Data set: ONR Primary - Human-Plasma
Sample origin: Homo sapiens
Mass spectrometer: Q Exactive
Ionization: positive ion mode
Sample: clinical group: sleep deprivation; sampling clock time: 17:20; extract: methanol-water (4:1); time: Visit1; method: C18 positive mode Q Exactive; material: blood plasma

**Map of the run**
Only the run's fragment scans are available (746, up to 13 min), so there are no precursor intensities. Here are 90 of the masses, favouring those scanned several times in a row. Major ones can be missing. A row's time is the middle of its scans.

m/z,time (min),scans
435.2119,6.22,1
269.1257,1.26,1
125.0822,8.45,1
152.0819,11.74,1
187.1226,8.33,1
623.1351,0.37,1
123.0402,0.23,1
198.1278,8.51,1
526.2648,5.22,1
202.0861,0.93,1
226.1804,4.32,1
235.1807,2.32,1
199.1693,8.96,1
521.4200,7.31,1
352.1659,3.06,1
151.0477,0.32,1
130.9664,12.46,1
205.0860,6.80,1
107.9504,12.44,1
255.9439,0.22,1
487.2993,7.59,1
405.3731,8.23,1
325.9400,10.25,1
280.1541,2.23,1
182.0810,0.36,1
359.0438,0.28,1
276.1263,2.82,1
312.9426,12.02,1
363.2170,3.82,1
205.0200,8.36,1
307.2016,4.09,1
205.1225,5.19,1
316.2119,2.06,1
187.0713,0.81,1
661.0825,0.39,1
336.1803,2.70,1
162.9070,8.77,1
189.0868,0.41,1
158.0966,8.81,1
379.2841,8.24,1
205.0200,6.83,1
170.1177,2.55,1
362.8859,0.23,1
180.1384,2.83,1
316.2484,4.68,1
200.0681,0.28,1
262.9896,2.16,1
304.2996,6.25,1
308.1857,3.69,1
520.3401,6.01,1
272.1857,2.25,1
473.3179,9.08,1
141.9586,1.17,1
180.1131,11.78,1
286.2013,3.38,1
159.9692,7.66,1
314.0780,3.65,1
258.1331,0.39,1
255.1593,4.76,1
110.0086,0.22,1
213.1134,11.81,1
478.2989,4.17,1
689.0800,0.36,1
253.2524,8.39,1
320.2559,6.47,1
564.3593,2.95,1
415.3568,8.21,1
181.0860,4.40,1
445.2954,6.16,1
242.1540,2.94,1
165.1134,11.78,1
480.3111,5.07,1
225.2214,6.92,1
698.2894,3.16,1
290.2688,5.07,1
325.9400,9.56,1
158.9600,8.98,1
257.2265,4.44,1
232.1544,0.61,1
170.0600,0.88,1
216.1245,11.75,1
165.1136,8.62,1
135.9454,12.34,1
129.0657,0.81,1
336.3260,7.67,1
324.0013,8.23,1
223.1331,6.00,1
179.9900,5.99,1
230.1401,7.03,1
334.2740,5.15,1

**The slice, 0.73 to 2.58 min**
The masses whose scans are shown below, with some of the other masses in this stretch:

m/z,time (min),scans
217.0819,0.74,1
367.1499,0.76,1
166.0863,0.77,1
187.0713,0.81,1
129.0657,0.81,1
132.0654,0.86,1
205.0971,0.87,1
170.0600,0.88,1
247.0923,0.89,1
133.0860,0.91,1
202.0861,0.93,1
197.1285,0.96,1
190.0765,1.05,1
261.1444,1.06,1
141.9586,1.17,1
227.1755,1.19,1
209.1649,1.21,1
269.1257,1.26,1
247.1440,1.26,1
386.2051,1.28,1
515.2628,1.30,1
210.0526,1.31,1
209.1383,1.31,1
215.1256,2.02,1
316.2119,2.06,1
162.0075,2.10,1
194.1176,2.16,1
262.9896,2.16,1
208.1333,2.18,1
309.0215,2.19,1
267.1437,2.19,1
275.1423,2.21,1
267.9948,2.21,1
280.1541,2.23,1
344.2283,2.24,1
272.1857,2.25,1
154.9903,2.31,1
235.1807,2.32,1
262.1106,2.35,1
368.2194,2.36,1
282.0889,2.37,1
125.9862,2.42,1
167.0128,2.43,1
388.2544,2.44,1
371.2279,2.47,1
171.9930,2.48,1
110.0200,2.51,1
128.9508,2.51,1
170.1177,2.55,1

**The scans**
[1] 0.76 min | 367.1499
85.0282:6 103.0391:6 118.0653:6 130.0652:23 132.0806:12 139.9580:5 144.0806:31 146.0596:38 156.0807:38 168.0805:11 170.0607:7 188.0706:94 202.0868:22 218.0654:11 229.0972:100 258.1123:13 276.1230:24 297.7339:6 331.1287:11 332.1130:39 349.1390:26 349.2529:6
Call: Tentative: 1-beta-D-Glucopyranosyl-L-tryptophan (C17H22N2O7, [M+H]+), NC(Cc1cn(C2OC(CO)C(O)C(O)C2O)c2ccccc12)C(=O)O, or a close isomer. Belongs to Nucleosides, nucleotides, and analogues > Nucleoside and nucleotide analogues.
Assigned peaks: 85.0282 C4H5O2+ | 118.0653 C8H8N+ | 130.0652 C9H8N+ | 132.0806 C9H10N+ | 144.0806 C10H10N+ | 146.0596 C9H8NO+ | 156.0807 C11H10N+ | 168.0805 C12H10N+ | 170.0607 C11H8NO+ | 188.0706 C11H10NO2+ | 202.0868 C12H12NO2+ | 218.0654 C8H12NO6+ | 229.0972 C13H13N2O2+ | 258.1123 C15H16NO3+ | 276.1230 C15H18NO4+ | 332.1130 C17H18NO6+

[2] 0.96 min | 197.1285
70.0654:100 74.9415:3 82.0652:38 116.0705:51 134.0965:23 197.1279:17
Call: Likely formula C10H16N2O2 ([M+H]+, ion C10H17N2O2+). Class: Carboxylic acids and derivatives.
Assigned peaks: 70.0654 C4H8N+ | 82.0652 C5H8N+ | 116.0705 C5H10NO2+ | 134.0965 C9H12N+ | 197.1279 C10H17N2O2+ precursor

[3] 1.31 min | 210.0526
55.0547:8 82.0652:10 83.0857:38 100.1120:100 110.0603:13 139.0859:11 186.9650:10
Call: Composition C11H9NNaO2+; not identified further. Possibly formed in the source. Some main peaks are unassigned, so the spectrum may be mixed.

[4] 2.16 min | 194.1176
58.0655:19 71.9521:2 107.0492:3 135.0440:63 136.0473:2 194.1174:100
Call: [M]+ of C11H16NO2; a weak lead is (4-carboxyphenyl)methyl-trimethylazanium, C[N+](C)(C)Cc1ccc(C(=O)O)cc1 or something close to it.
Possible structures for C11H16NO2 [M]+ (probability): (4-carboxyphenyl)methyl-trimethylazanium, C[N+](C)(C)Cc1ccc(C(=O)O)cc1 0.40 | (3-carboxyphenyl)methyl-trimethylazanium, C[N+](C)(C)Cc1cccc(C(=O)O)c1 0.06 | none of these 0.54
Assigned peaks: 58.0655 C3H8N+ | 107.0492 C7H7O+ | 135.0440 C8H7O2+ | 194.1174 C11H16NO2+ precursor

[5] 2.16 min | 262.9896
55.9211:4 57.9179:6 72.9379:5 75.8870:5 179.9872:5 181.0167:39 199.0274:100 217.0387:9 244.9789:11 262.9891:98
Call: Precursor loses H2O to 244.9789. Ranked ion formulas (unconfirmed): C5H13O6P2S+, score 0.09. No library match.

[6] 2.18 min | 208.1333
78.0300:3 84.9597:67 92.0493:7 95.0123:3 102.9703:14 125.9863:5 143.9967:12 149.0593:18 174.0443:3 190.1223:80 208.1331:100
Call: Composition C12H18NO2+; not identified further. A better scan would help confirm this.
Assigned peaks: 92.0493 C6H6N+ | 149.0593 C9H9O2+ | 190.1223 C12H16NO+ | 208.1331 C12H18NO2+ precursor

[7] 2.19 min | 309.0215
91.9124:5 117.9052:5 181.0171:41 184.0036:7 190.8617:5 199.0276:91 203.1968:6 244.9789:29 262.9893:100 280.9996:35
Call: Reads as calcium adduct ion (CaC11H13N2O4S+).

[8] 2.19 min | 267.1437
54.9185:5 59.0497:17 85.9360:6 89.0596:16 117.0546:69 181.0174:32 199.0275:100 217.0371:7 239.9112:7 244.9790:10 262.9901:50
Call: Small ions: 117.0546 C5H9O3+, 89.0596 C4H9O2+, 59.0497 C3H7O+. No formula scored well. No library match.

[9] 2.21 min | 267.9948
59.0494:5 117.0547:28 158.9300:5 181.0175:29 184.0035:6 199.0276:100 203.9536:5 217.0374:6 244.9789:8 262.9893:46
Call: Likely metal adduct ion.

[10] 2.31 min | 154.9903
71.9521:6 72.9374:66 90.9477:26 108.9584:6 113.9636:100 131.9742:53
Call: Likely inorganic or metal-containing ion.

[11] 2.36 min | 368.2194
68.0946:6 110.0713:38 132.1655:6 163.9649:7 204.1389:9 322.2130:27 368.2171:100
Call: Ion formula probably C18H30N3O5+.
Assigned peaks: 110.0713 C5H8N3+ | 204.1389 C13H18NO+ | 322.2130 C17H28N3O3+ | 368.2171 C18H30N3O5+ precursor

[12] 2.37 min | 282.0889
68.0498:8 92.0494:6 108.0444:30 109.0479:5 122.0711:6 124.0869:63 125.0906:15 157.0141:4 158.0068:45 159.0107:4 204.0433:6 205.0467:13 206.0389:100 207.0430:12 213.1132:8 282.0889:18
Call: Small ions: 124.0869 C6H10N3+, 122.0711 C6H8N3+, 108.0444 C6H6NO+, 92.0494 C6H6N+, 68.0498 C4H6N+. No formula scored well. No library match.

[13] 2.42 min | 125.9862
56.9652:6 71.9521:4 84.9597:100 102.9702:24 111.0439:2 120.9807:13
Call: Reads as calcium adduct ion (CaC3H4NO2+).

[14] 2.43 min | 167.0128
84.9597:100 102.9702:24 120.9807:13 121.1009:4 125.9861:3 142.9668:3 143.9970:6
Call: Likely inorganic or metal-containing ion.

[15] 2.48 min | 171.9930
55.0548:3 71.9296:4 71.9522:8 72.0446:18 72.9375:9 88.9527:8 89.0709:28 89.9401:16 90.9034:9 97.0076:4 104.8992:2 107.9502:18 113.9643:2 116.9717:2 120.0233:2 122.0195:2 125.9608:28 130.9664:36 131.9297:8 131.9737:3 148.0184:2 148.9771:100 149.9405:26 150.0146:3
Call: Likely inorganic or metal-containing ion.

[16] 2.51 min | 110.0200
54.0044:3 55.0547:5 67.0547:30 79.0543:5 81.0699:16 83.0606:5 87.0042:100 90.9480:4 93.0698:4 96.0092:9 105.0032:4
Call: Likely inorganic or metal-containing ion. A better scan would help confirm this.

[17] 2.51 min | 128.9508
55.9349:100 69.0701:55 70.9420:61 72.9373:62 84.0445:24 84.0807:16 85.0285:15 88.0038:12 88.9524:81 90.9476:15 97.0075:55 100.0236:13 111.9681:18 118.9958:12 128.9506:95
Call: Reads as iron adduct ion (FeC2H3NO2+). A better scan would help confirm this.

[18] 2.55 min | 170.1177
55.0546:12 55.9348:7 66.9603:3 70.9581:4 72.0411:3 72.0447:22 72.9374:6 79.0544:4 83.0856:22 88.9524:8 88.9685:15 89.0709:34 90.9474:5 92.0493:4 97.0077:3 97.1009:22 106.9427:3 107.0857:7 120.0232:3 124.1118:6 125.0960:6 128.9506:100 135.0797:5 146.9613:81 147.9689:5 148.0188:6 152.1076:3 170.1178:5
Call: Composition C9H16NO2+; not identified further. Some main peaks are unassigned, so the spectrum may be mixed.

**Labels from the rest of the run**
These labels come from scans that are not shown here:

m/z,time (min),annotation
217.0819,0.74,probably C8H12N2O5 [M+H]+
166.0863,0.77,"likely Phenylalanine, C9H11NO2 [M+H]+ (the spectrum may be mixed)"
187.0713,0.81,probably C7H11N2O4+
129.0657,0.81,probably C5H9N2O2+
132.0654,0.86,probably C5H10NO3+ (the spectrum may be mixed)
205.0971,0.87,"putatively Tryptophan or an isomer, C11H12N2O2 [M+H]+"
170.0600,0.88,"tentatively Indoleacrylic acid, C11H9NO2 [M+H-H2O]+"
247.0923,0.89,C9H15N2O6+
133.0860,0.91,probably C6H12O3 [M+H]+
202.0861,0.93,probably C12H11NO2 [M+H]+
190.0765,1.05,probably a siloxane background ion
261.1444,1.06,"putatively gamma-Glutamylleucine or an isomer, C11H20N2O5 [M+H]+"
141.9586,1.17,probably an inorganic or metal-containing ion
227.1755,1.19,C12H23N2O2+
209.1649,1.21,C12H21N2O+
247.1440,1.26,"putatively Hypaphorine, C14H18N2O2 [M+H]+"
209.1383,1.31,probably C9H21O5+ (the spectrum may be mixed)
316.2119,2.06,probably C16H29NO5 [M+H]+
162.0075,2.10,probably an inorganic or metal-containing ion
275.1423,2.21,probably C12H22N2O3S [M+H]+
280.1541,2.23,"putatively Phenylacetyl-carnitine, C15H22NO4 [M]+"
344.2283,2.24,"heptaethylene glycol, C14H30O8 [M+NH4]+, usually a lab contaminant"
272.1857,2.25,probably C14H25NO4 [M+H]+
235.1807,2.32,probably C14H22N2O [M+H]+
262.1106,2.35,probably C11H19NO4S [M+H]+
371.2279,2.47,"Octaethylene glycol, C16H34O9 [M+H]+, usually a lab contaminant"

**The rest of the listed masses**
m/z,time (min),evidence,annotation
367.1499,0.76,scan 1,"tentatively 1-beta-D-Glucopyranosyl-L-tryptophan or an isomer, C17H22N2O7 [M+H]+"
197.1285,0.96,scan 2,probably C10H16N2O2 [M+H]+
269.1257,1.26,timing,probably [M+Na]+ of the molecule that gives 247.1440 (putatively Hypaphorine)
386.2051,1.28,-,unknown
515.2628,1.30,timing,probably [2M+Na]+ of the molecule that gives 247.1440 (putatively Hypaphorine)
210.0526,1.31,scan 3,probably C11H9NNaO2+ (the spectrum may be mixed)
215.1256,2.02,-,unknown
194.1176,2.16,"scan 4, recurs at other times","tentatively (4-carboxyphenyl)methyl-trimethylazanium or an isomer, C11H16NO2 [M]+, usually a lab contaminant (perhaps background, or a peak's tail)"
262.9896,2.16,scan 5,unknown
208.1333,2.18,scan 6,probably C12H18NO2+
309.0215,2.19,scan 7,probably a calcium adduct ion
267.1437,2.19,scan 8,unknown
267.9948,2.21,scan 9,probably a metal adduct ion
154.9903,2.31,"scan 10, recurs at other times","probably an inorganic or metal-containing ion (perhaps background, or a peak's tail)"
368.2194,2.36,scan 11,tentatively C18H30N3O5+
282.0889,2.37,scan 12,unknown
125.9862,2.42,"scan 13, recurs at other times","probably a calcium adduct ion (perhaps background, or a peak's tail)"
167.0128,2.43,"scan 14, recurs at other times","probably an inorganic or metal-containing ion (perhaps background, or a peak's tail)"
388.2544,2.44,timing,"probably [M+NH4]+ of the molecule that gives 371.2279 (Octaethylene glycol), usually a lab contaminant"
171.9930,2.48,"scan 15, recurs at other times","probably an inorganic or metal-containing ion (perhaps background, or a peak's tail)"
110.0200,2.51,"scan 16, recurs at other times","probably an inorganic or metal-containing ion (perhaps background, or a peak's tail)"
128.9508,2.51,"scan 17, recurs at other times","probably an iron adduct ion (perhaps background, or a peak's tail)"
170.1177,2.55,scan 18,probably C9H16NO2+ (the spectrum may be mixed)

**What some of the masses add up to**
- At 1.26 min, 3 masses probably come from one molecule, putatively Hypaphorine (C14H18N2O2): 247.1440 [M+H]+, 269.1257 [M+Na]+ and 515.2628 [2M+Na]+.
- At 2.47 min, 2 masses probably come from one molecule, Octaethylene glycol (C16H34O9), usually a lab contaminant: 371.2279 [M+H]+ and 388.2544 [M+NH4]+.